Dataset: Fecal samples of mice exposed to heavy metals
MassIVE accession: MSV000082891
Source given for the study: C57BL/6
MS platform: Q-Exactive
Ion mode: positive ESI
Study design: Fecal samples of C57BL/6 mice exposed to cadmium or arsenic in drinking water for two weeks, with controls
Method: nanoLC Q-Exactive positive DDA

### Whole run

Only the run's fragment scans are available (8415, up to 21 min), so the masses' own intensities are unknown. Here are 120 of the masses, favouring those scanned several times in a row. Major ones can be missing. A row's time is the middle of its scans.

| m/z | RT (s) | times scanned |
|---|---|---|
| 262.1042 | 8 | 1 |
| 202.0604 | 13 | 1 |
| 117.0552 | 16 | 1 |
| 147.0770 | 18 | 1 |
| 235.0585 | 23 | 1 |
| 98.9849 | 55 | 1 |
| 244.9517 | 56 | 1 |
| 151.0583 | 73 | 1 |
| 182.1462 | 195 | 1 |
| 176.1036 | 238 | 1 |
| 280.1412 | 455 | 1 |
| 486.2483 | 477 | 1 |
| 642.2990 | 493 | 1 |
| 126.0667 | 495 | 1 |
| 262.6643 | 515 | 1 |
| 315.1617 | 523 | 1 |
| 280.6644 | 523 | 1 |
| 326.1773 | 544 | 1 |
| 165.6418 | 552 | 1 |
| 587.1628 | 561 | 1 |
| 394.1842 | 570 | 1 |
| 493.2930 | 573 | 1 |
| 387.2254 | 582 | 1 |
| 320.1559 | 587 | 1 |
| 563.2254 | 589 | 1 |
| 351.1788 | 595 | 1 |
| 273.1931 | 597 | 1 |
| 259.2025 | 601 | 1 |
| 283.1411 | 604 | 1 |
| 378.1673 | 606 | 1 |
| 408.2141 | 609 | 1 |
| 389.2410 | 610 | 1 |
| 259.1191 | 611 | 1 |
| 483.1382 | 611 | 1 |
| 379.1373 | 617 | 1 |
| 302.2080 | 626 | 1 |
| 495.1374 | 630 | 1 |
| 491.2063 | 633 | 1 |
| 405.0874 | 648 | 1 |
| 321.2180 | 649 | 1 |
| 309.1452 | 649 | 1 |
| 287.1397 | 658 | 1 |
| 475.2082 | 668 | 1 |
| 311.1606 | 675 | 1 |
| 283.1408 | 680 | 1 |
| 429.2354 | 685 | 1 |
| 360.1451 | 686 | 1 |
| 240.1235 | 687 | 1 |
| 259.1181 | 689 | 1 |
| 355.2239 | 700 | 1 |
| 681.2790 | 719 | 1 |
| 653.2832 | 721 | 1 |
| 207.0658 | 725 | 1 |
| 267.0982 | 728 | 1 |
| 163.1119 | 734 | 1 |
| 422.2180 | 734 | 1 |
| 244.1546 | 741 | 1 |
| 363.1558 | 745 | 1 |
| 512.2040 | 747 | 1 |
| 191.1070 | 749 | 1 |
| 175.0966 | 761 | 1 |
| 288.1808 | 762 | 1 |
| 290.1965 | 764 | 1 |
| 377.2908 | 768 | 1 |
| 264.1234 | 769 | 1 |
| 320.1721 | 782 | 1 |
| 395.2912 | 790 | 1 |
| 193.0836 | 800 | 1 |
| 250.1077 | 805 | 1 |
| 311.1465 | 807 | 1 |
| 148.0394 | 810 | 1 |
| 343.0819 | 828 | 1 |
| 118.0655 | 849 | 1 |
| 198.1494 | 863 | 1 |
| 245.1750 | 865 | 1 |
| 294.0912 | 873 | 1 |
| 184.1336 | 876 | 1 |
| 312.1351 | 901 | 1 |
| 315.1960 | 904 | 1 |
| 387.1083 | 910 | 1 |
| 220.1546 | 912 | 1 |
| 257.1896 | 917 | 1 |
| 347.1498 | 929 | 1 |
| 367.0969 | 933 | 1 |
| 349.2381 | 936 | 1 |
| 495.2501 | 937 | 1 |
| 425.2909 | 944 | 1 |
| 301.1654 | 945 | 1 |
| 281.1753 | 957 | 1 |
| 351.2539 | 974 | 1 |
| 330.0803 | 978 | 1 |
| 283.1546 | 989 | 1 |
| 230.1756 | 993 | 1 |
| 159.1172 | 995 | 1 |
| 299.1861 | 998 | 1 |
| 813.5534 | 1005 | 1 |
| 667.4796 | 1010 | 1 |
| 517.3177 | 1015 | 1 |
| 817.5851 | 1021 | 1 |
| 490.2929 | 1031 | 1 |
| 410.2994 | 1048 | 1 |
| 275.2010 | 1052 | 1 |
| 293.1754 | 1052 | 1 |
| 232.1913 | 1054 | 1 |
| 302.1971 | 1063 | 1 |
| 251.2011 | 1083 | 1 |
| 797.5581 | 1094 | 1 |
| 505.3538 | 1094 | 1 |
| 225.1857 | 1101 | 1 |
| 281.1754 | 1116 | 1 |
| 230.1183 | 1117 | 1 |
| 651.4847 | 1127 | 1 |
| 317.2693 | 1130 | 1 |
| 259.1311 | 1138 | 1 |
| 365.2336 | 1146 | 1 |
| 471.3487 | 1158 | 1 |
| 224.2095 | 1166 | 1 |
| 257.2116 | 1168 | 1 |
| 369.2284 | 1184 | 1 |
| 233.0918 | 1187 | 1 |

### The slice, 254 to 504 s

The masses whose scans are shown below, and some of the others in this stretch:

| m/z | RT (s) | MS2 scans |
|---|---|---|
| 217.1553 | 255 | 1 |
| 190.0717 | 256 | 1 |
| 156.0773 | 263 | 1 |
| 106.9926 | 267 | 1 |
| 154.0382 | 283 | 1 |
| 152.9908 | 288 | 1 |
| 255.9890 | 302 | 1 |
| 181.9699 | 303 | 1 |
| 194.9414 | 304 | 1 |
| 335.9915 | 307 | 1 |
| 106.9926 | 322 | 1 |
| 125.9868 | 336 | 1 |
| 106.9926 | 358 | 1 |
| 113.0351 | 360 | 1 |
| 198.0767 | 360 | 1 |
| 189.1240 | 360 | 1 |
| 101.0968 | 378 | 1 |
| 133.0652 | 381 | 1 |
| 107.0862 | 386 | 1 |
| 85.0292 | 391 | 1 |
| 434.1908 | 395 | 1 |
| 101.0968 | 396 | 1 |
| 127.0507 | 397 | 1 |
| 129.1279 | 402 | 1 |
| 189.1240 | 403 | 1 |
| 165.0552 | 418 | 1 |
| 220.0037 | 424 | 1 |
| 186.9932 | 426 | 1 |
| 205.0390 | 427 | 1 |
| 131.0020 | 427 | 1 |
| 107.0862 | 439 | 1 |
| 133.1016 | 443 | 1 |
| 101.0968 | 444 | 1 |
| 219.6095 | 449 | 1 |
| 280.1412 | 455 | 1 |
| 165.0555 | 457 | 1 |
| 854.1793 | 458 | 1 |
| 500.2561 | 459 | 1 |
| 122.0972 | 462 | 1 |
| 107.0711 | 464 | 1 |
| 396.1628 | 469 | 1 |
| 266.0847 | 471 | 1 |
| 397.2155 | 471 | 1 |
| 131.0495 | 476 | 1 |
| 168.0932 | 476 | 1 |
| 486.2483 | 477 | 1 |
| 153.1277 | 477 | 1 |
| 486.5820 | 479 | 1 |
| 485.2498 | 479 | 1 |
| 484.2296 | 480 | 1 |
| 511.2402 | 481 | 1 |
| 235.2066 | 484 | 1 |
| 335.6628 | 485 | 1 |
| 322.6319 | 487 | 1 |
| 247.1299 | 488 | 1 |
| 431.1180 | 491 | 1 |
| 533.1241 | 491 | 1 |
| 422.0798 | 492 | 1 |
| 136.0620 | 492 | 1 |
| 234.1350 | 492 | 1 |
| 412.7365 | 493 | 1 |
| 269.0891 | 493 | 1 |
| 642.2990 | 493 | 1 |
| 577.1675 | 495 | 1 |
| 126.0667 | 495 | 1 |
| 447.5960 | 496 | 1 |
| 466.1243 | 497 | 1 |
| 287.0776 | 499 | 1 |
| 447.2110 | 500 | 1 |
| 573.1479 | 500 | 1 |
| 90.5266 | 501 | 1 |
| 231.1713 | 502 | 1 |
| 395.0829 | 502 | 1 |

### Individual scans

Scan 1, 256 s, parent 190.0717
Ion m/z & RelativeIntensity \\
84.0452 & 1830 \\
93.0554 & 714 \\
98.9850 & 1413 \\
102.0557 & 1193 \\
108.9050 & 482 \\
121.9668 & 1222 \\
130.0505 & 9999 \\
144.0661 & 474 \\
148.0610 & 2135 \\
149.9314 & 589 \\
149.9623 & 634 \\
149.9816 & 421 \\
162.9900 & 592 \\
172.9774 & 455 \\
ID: Ion C7H12NO5+, likely [M+H]+ of C7H11NO5; structure open. Confidence 0.98.
Peaks: m/z 148.0610 C5H10NO4+ | m/z 144.0661 C6H10NO3+ | m/z 130.0505 C5H8NO3+ | m/z 102.0557 C4H8NO2+ | m/z 93.0554 C3H9O3+ | m/z 84.0452 C4H6NO+
Chance of each structure for C7H11NO5 [M+H]+: N-acetyl-dl-glutamic acid, CC(=O)NC(CCC(=O)O)C(=O)O 34% | other 66%

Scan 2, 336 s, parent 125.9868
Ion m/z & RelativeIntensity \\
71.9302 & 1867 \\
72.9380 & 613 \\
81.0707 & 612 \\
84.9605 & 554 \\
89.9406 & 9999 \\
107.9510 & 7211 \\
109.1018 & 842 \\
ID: Likely inorganic or metal-containing ion. Confidence 0.80.

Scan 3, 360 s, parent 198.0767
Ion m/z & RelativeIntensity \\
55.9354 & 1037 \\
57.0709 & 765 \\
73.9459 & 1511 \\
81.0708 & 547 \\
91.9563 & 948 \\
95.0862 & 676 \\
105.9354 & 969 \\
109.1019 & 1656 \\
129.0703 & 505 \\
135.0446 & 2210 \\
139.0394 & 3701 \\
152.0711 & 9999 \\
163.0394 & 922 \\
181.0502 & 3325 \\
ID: Ion C9H12NO4+, likely [M+H]+ of C9H11NO4; structure open. Confidence 0.99.
Peaks: m/z 181.0502 C9H9O4+ | m/z 163.0394 C9H7O3+ | m/z 152.0711 C8H10NO2+ | m/z 139.0394 C7H7O3+ | m/z 135.0446 C8H7O2+ | m/z 95.0862 C7H11+ | m/z 81.0708 C6H9+ | m/z 57.0709 C4H9+

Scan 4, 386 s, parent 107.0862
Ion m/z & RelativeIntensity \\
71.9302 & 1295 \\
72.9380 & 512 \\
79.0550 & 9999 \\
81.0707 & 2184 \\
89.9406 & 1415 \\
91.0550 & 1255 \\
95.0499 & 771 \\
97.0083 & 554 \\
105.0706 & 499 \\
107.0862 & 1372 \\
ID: Ion formula probably C8H11+. Confidence 0.82.
Peaks: m/z 107.0862 precursor | m/z 91.0550 C7H7+ | m/z 81.0707 C6H9+ | m/z 79.0550 C6H7+

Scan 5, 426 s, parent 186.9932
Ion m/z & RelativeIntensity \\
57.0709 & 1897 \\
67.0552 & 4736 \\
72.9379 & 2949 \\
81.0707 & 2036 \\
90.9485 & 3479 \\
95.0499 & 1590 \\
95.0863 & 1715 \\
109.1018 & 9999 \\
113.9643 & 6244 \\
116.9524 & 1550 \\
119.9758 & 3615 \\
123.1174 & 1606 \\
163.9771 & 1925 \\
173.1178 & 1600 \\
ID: Reads as iron adduct ion (FeC5H9NO3+). Confidence 0.87.

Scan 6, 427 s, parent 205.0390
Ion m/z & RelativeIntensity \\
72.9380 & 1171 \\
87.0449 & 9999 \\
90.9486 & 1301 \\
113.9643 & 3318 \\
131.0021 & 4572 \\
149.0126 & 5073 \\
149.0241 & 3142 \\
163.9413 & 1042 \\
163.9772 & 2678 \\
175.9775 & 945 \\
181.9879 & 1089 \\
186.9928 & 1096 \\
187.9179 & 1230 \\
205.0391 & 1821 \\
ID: Low-mass fragments fit 87.0449 C4H7O2+.

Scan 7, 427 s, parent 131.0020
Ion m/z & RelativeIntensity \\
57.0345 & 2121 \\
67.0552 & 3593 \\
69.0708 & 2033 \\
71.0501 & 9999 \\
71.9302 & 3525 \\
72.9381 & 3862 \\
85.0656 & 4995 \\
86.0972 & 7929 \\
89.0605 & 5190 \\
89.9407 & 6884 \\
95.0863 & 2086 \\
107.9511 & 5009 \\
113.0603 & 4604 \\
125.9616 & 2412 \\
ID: Unassigned.

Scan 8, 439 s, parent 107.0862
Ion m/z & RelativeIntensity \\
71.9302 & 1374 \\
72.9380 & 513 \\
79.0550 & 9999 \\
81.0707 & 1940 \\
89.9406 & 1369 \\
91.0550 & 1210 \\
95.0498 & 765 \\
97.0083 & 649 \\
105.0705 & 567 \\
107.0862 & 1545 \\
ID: Ion formula probably C8H11+. Confidence 0.82.
Peaks: m/z 107.0862 precursor | m/z 91.0550 C7H7+ | m/z 81.0707 C6H9+ | m/z 79.0550 C6H7+

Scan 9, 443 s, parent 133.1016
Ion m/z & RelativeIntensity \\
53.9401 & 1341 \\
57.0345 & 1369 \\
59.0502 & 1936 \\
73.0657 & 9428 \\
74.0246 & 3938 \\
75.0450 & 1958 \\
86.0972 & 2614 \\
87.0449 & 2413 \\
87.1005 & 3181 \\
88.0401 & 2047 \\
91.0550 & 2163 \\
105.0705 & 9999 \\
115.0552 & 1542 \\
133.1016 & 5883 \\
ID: Losses from the precursor: C2H4 to 105.0705, C3H6 to 91.0550. Low-mass fragments fit 105.0705 C8H9+, 91.0550 C7H7+. Often a marker: 91.0550 (benzyl or tropylium); isomers are possible.

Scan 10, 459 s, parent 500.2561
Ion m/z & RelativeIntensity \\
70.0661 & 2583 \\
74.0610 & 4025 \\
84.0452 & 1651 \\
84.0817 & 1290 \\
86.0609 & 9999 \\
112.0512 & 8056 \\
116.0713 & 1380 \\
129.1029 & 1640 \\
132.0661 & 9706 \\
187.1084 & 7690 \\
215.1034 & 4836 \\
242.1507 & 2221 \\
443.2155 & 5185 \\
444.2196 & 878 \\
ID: Low-mass fragments fit 132.0661 C5H10NO3+, 129.1029 C6H13N2O+, 116.0713 C5H10NO2+, 112.0512 C4H6N3O+, 86.0609 C4H8NO+, 84.0817 C5H10N+, 84.0452 C4H6NO+, 74.0610 C3H8NO+, 70.0661 C4H8N+. Often a marker: 84.0452 (glutamate or glutamine fragment), 70.0661 (proline immonium); isomers are possible. Tentative formulas, best first: C30H34N3O4+ 0.30.

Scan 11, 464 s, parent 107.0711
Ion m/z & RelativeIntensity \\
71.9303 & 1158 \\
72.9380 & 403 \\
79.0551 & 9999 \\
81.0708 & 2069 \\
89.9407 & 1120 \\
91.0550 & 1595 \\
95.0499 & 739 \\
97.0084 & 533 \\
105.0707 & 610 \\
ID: Not annotated.

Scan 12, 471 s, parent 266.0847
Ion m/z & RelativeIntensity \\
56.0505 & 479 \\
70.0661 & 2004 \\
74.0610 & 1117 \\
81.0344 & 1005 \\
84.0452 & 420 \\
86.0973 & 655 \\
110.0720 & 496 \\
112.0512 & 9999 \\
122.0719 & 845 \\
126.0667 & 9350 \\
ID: Low-mass fragments fit 126.0667 C5H8N3O+, 112.0512 C4H6N3O+, 86.0973 C5H12N+, 81.0344 C5H5O+, 74.0610 C3H8NO+, 70.0661 C4H8N+. Often a marker: 70.0661 (proline immonium); isomers are possible.

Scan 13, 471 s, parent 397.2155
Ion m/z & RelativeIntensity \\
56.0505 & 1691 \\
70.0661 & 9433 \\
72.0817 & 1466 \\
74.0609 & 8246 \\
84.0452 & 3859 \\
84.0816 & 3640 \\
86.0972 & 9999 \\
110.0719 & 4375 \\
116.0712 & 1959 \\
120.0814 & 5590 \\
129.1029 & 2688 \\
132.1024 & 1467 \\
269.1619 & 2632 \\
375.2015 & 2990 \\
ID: Low-mass fragments fit 132.1024 C6H14NO2+, 129.1029 C6H13N2O+, 120.0814 C8H10N+, 116.0712 C5H10NO2+, 110.0719 C5H8N3+, 86.0972 C5H12N+, 84.0816 C5H10N+, 84.0452 C4H6NO+, 74.0609 C3H8NO+, 72.0817 C4H10N+, 70.0661 C4H8N+. Often a marker: 120.0814 (phenylalanine immonium), 110.0719 (histidine immonium), 86.0972 (leucine or isoleucine immonium); isomers are possible.

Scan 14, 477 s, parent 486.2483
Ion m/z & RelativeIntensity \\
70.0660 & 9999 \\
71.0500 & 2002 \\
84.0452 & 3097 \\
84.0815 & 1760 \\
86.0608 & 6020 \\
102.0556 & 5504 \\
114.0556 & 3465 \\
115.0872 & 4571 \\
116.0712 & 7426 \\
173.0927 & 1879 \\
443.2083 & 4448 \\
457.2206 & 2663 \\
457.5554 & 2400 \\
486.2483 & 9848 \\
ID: Low-mass fragments fit 173.0927 C7H13N2O3+, 116.0712 C5H10NO2+, 115.0872 C5H11N2O+, 114.0556 C5H8NO2+, 102.0556 C4H8NO2+, 86.0608 C4H8NO+, 84.0815 C5H10N+, 84.0452 C4H6NO+, 71.0500 C4H7O+, 70.0660 C4H8N+. Often a marker: 84.0815 (lysine or pipecolate immonium), 84.0452 (glutamate or glutamine fragment), 70.0660 (proline immonium); isomers are possible.

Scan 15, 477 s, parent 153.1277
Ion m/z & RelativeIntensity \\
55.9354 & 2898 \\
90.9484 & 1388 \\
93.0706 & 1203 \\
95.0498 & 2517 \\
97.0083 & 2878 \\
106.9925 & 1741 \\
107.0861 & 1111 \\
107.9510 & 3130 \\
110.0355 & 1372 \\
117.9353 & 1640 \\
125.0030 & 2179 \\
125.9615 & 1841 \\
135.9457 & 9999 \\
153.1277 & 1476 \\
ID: Ion C10H17O+, likely [M+H]+ of C10H16O; structure open. Much of the strong signal is not assigned to this ion.

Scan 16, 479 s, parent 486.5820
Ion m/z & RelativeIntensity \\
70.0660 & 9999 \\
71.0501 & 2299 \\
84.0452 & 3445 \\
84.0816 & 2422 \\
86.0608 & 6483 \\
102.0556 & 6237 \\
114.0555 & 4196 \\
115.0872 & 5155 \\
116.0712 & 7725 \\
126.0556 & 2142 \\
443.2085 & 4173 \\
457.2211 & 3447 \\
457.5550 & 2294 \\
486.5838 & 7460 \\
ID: Low-mass fragments fit 126.0556 C6H8NO2+, 116.0712 C5H10NO2+, 115.0872 C5H11N2O+, 114.0555 C5H8NO2+, 102.0556 C4H8NO2+, 86.0608 C4H8NO+, 84.0816 C5H10N+, 84.0452 C4H6NO+, 71.0501 C4H7O+, 70.0660 C4H8N+. Often a marker: 84.0816 (lysine or pipecolate immonium), 84.0452 (glutamate or glutamine fragment), 70.0660 (proline immonium); isomers are possible.

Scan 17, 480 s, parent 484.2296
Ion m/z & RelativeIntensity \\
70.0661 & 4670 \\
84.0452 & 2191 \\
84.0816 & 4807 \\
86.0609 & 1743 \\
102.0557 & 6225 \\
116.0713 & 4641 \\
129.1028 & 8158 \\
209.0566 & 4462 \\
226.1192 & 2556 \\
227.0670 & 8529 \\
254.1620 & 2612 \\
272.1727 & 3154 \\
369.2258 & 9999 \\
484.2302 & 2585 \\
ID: Low-mass fragments fit 129.1028 C6H13N2O+, 116.0713 C5H10NO2+, 102.0557 C4H8NO2+, 86.0609 C4H8NO+, 84.0816 C5H10N+, 84.0452 C4H6NO+, 70.0661 C4H8N+. Often a marker: 84.0816 (lysine or pipecolate immonium), 84.0452 (glutamate or glutamine fragment), 70.0661 (proline immonium); isomers are possible.

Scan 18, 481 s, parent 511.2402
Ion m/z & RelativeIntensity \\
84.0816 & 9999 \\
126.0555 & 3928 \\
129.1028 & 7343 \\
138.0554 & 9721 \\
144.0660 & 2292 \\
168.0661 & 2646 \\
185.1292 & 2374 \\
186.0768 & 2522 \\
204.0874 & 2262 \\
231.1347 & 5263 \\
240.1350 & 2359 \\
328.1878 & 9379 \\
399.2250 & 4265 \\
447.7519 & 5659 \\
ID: Low-mass fragments fit 144.0660 C6H10NO3+, 129.1028 C6H13N2O+, 126.0555 C6H8NO2+, 84.0816 C5H10N+. Often a marker: 84.0816 (lysine or pipecolate immonium); isomers are possible.

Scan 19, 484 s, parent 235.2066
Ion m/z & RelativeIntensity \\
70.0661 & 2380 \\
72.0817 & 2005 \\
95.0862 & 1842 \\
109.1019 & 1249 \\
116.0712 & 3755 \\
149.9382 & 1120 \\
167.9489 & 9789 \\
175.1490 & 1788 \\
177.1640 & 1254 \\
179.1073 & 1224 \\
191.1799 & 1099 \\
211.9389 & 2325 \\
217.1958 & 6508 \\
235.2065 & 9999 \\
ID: Losses from the precursor: H2O to 217.1958. Low-mass fragments fit 109.1019 C8H13+, 95.0862 C7H11+.

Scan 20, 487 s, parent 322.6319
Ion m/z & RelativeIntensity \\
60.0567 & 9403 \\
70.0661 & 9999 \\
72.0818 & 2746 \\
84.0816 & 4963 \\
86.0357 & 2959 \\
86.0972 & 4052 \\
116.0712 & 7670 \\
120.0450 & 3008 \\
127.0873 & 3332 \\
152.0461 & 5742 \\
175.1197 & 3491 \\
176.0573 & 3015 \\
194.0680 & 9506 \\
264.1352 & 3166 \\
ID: Low-mass fragments fit 116.0712 C5H10NO2+, 86.0972 C5H12N+, 84.0816 C5H10N+, 72.0818 C4H10N+, 70.0661 C4H8N+. Often a marker: 86.0972 (leucine or isoleucine immonium), 84.0816 (lysine or pipecolate immonium), 70.0661 (proline immonium); isomers are possible.

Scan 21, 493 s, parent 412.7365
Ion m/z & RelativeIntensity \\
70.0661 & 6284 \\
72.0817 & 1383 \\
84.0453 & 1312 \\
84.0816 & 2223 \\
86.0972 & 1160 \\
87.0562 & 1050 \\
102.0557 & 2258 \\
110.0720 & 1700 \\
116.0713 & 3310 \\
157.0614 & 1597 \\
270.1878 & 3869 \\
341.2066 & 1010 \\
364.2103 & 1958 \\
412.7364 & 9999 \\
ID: Low-mass fragments fit 157.0614 C6H9N2O3+, 116.0713 C5H10NO2+, 110.0720 C5H8N3+, 102.0557 C4H8NO2+, 87.0562 C3H7N2O+, 86.0972 C5H12N+, 84.0816 C5H10N+, 84.0453 C4H6NO+, 72.0817 C4H10N+, 70.0661 C4H8N+. Often a marker: 110.0720 (histidine immonium), 86.0972 (leucine or isoleucine immonium), 84.0816 (lysine or pipecolate immonium); isomers are possible.

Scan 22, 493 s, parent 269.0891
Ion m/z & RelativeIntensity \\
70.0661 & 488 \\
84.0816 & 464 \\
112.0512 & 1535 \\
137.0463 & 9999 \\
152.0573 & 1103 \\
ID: Ion C10H13N4O5+, likely [M+H]+ of C10H12N4O5; structure open. Confidence 0.96. Class: Purine nucleosides.
Peaks: m/z 137.0463 C5H5N4O+ | m/z 112.0512 C4H6N3O+ | m/z 84.0816 C5H10N+ | m/z 70.0661 C4H8N+

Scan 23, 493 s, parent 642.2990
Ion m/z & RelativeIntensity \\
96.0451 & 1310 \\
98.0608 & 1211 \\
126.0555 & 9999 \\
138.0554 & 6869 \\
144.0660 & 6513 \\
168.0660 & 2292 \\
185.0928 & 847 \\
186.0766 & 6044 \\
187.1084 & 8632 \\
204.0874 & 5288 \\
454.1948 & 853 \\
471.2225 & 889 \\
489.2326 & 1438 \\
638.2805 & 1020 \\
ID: Ion C27H48NO16+, likely [M+H]+ of C27H47NO16; structure open. Confidence 0.80.
Peaks: m/z 454.1948 C18H32NO12+ | m/z 204.0874 C8H14NO5+ | m/z 186.0766 C8H12NO4+ | m/z 168.0660 C8H10NO3+ | m/z 144.0660 C6H10NO3+ | m/z 138.0554 C7H8NO2+ | m/z 126.0555 C6H8NO2+ | m/z 98.0608 C5H8NO+ | m/z 96.0451 C5H6NO+

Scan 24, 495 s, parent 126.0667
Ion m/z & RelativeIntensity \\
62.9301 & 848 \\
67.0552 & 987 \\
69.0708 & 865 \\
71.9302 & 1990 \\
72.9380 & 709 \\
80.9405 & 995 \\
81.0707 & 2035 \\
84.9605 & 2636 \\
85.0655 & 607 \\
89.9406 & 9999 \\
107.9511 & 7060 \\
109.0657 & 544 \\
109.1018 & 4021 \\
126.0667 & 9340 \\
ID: Ion formula probably C5H8N3O+. Much of the strong signal is not assigned to this ion.

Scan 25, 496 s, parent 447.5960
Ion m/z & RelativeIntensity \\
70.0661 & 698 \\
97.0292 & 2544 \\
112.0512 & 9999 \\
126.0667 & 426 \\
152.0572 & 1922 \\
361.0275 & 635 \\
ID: Low-mass fragments fit 112.0512 C4H6N3O+, 97.0292 C5H5O2+, 70.0661 C4H8N+.

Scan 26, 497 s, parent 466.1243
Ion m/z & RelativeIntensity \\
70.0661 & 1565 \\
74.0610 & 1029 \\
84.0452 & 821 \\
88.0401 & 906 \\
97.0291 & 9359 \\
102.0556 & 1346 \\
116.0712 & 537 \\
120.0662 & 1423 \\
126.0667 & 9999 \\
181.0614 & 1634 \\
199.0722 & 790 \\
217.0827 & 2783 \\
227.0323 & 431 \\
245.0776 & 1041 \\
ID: Low-mass fragments fit 126.0667 C5H8N3O+, 120.0662 C4H10NO3+, 116.0712 C5H10NO2+, 102.0556 C4H8NO2+, 97.0291 C5H5O2+, 88.0401 C3H6NO2+, 84.0452 C4H6NO+, 74.0610 C3H8NO+, 70.0661 C4H8N+. Often a marker: 70.0661 (proline immonium); isomers are possible. Tentative formulas, best first: C16H25N3O11P+ 0.15.

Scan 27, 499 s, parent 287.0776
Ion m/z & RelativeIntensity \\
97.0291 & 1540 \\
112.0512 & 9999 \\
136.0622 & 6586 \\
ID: Low-mass fragments fit 136.0622 C5H6N5+, 112.0512 C4H6N3O+, 97.0291 C5H5O2+. Often a marker: 136.0622 (protonated adenine); isomers are possible.

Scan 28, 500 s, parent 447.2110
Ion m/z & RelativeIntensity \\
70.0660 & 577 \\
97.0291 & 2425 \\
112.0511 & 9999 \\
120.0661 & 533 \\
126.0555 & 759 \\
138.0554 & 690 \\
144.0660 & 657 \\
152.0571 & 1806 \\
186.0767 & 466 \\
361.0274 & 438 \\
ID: Low-mass fragments fit 144.0660 C6H10NO3+, 126.0555 C6H8NO2+, 120.0661 C4H10NO3+, 112.0511 C4H6N3O+, 97.0291 C5H5O2+, 70.0660 C4H8N+.

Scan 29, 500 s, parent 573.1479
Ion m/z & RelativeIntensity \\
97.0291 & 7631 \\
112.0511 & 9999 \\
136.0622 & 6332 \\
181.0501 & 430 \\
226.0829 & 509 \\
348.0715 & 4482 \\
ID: Level 3: C19H25N8O11P | [M+H]+ | Nc1ccn(C2OC(CO)C(OP(=O)(O)OCC3OC(n4cnc5c(N)ncnc54)C(O)C3O)C2O)c(=O)n1 or isomer. (Nucleosides, nucleotides, and analogues / Purine nucleotides).
Peaks: m/z 136.0622 C5H6N5+ | m/z 112.0511 C4H6N3O+ | m/z 97.0291 C5H5O2+

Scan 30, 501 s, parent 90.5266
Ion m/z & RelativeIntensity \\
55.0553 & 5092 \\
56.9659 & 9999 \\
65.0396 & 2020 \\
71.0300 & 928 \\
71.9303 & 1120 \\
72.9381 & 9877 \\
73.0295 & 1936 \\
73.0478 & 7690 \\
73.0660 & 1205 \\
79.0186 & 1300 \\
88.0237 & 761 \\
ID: Not annotated.

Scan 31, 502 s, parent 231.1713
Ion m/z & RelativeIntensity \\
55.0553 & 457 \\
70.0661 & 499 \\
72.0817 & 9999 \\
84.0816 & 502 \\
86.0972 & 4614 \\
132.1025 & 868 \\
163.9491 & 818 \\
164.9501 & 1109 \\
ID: Ion C11H23N2O3+, likely [M+H]+ of C11H22N2O3; structure open. Confidence 0.97. Class: Carboxylic acids and derivatives.
Peaks: m/z 132.1025 C6H14NO2+ | m/z 86.0972 C5H12N+ | m/z 84.0816 C5H10N+ | m/z 72.0817 C4H10N+ | m/z 70.0661 C4H8N+ | m/z 55.0553 C4H7+
Chance of each structure for C11H22N2O3 [M+H]+: Valylleucine, CC(C)CC(NC(=O)C(N)C(C)C)C(=O)O 8% | ValylIsoleucine, CCC(C)C(NC(=O)C(N)C(C)C)C(=O)O 5% | other 87%

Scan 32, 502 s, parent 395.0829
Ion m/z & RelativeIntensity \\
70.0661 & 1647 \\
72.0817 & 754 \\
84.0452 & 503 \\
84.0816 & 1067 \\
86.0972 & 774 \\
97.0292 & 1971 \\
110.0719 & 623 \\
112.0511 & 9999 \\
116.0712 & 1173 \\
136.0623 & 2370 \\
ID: Low-mass fragments fit 136.0623 C5H6N5+, 116.0712 C5H10NO2+, 112.0511 C4H6N3O+, 110.0719 C5H8N3+, 97.0292 C5H5O2+, 86.0972 C5H12N+, 84.0816 C5H10N+, 84.0452 C4H6NO+, 72.0817 C4H10N+, 70.0661 C4H8N+. Often a marker: 136.0623 (protonated adenine), 70.0661 (proline immonium); isomers are possible.

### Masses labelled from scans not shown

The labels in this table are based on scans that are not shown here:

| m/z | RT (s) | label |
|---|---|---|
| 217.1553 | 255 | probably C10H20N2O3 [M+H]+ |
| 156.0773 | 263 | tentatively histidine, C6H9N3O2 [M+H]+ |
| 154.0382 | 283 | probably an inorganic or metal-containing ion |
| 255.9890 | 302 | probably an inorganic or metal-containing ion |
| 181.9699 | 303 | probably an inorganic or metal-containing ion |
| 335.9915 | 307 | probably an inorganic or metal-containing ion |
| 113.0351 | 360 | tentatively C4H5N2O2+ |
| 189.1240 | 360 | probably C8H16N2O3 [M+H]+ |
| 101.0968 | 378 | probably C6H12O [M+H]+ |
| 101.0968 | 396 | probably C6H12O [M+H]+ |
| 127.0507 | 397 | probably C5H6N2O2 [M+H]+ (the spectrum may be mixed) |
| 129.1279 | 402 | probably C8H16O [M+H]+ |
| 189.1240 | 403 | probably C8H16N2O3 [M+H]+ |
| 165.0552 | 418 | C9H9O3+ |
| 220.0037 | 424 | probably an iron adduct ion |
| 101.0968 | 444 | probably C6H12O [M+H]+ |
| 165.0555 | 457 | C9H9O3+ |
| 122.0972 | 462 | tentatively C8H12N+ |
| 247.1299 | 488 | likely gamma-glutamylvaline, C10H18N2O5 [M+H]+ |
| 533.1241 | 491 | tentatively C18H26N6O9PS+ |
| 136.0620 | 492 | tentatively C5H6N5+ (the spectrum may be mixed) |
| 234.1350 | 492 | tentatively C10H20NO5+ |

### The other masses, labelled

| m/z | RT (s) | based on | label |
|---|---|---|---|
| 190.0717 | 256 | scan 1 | probably C7H11NO5 [M+H]+ |
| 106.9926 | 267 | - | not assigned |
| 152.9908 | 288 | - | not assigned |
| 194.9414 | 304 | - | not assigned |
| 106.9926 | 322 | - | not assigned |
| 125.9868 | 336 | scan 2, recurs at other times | probably an inorganic or metal-containing ion (perhaps background, or a peak's tail) |
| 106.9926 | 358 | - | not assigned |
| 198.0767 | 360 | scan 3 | probably C9H11NO4 [M+H]+ |
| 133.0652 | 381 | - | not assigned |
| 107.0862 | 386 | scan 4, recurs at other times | tentatively C8H11+ (perhaps background, or a peak's tail) |
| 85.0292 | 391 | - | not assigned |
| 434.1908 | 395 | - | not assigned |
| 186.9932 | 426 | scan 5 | probably an iron adduct ion |
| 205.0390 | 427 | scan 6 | not assigned |
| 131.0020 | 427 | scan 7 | not assigned |
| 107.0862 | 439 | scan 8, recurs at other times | tentatively C8H11+ (perhaps background, or a peak's tail) |
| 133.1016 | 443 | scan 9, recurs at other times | not assigned (perhaps background, or a peak's tail) |
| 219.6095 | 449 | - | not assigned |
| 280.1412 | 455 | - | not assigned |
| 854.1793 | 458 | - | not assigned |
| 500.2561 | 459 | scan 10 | not assigned |
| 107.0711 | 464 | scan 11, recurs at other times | not assigned (perhaps background, or a peak's tail) |
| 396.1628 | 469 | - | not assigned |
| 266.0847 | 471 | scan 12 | not assigned |
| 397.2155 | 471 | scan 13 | not assigned |
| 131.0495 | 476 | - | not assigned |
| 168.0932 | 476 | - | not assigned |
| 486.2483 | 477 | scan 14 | not assigned |
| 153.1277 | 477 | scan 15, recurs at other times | probably C10H16O [M+H]+ (the spectrum may be mixed) (perhaps background, or a peak's tail) |
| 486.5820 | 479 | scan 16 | not assigned |
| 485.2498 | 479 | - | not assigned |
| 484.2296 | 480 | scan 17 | not assigned |
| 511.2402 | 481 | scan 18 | not assigned |
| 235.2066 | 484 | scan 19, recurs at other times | not assigned (perhaps background, or a peak's tail) |
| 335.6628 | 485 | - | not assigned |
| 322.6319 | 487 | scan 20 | not assigned |
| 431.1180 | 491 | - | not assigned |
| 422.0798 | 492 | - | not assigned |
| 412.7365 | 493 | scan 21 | not assigned |
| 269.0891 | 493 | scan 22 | probably C10H12N4O5 [M+H]+ |
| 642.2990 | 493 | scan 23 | probably C27H47NO16 [M+H]+ |
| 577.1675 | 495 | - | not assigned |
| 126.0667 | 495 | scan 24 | tentatively C5H8N3O+ (the spectrum may be mixed) |
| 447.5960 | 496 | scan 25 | not assigned |
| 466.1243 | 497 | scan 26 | not assigned |
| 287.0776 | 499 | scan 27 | not assigned |
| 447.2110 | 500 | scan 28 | not assigned |
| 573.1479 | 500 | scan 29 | tentatively Nc1ccn(C2OC(CO)C(OP(=O)(O)OCC3OC(n4cnc5c(N)ncnc54)C(O)C3O)C2O)c(=O)n1 or an isomer, C19H25N8O11P [M+H]+ |
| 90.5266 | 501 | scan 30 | not assigned |
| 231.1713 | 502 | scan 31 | probably C11H22N2O3 [M+H]+ |
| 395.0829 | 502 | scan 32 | not assigned |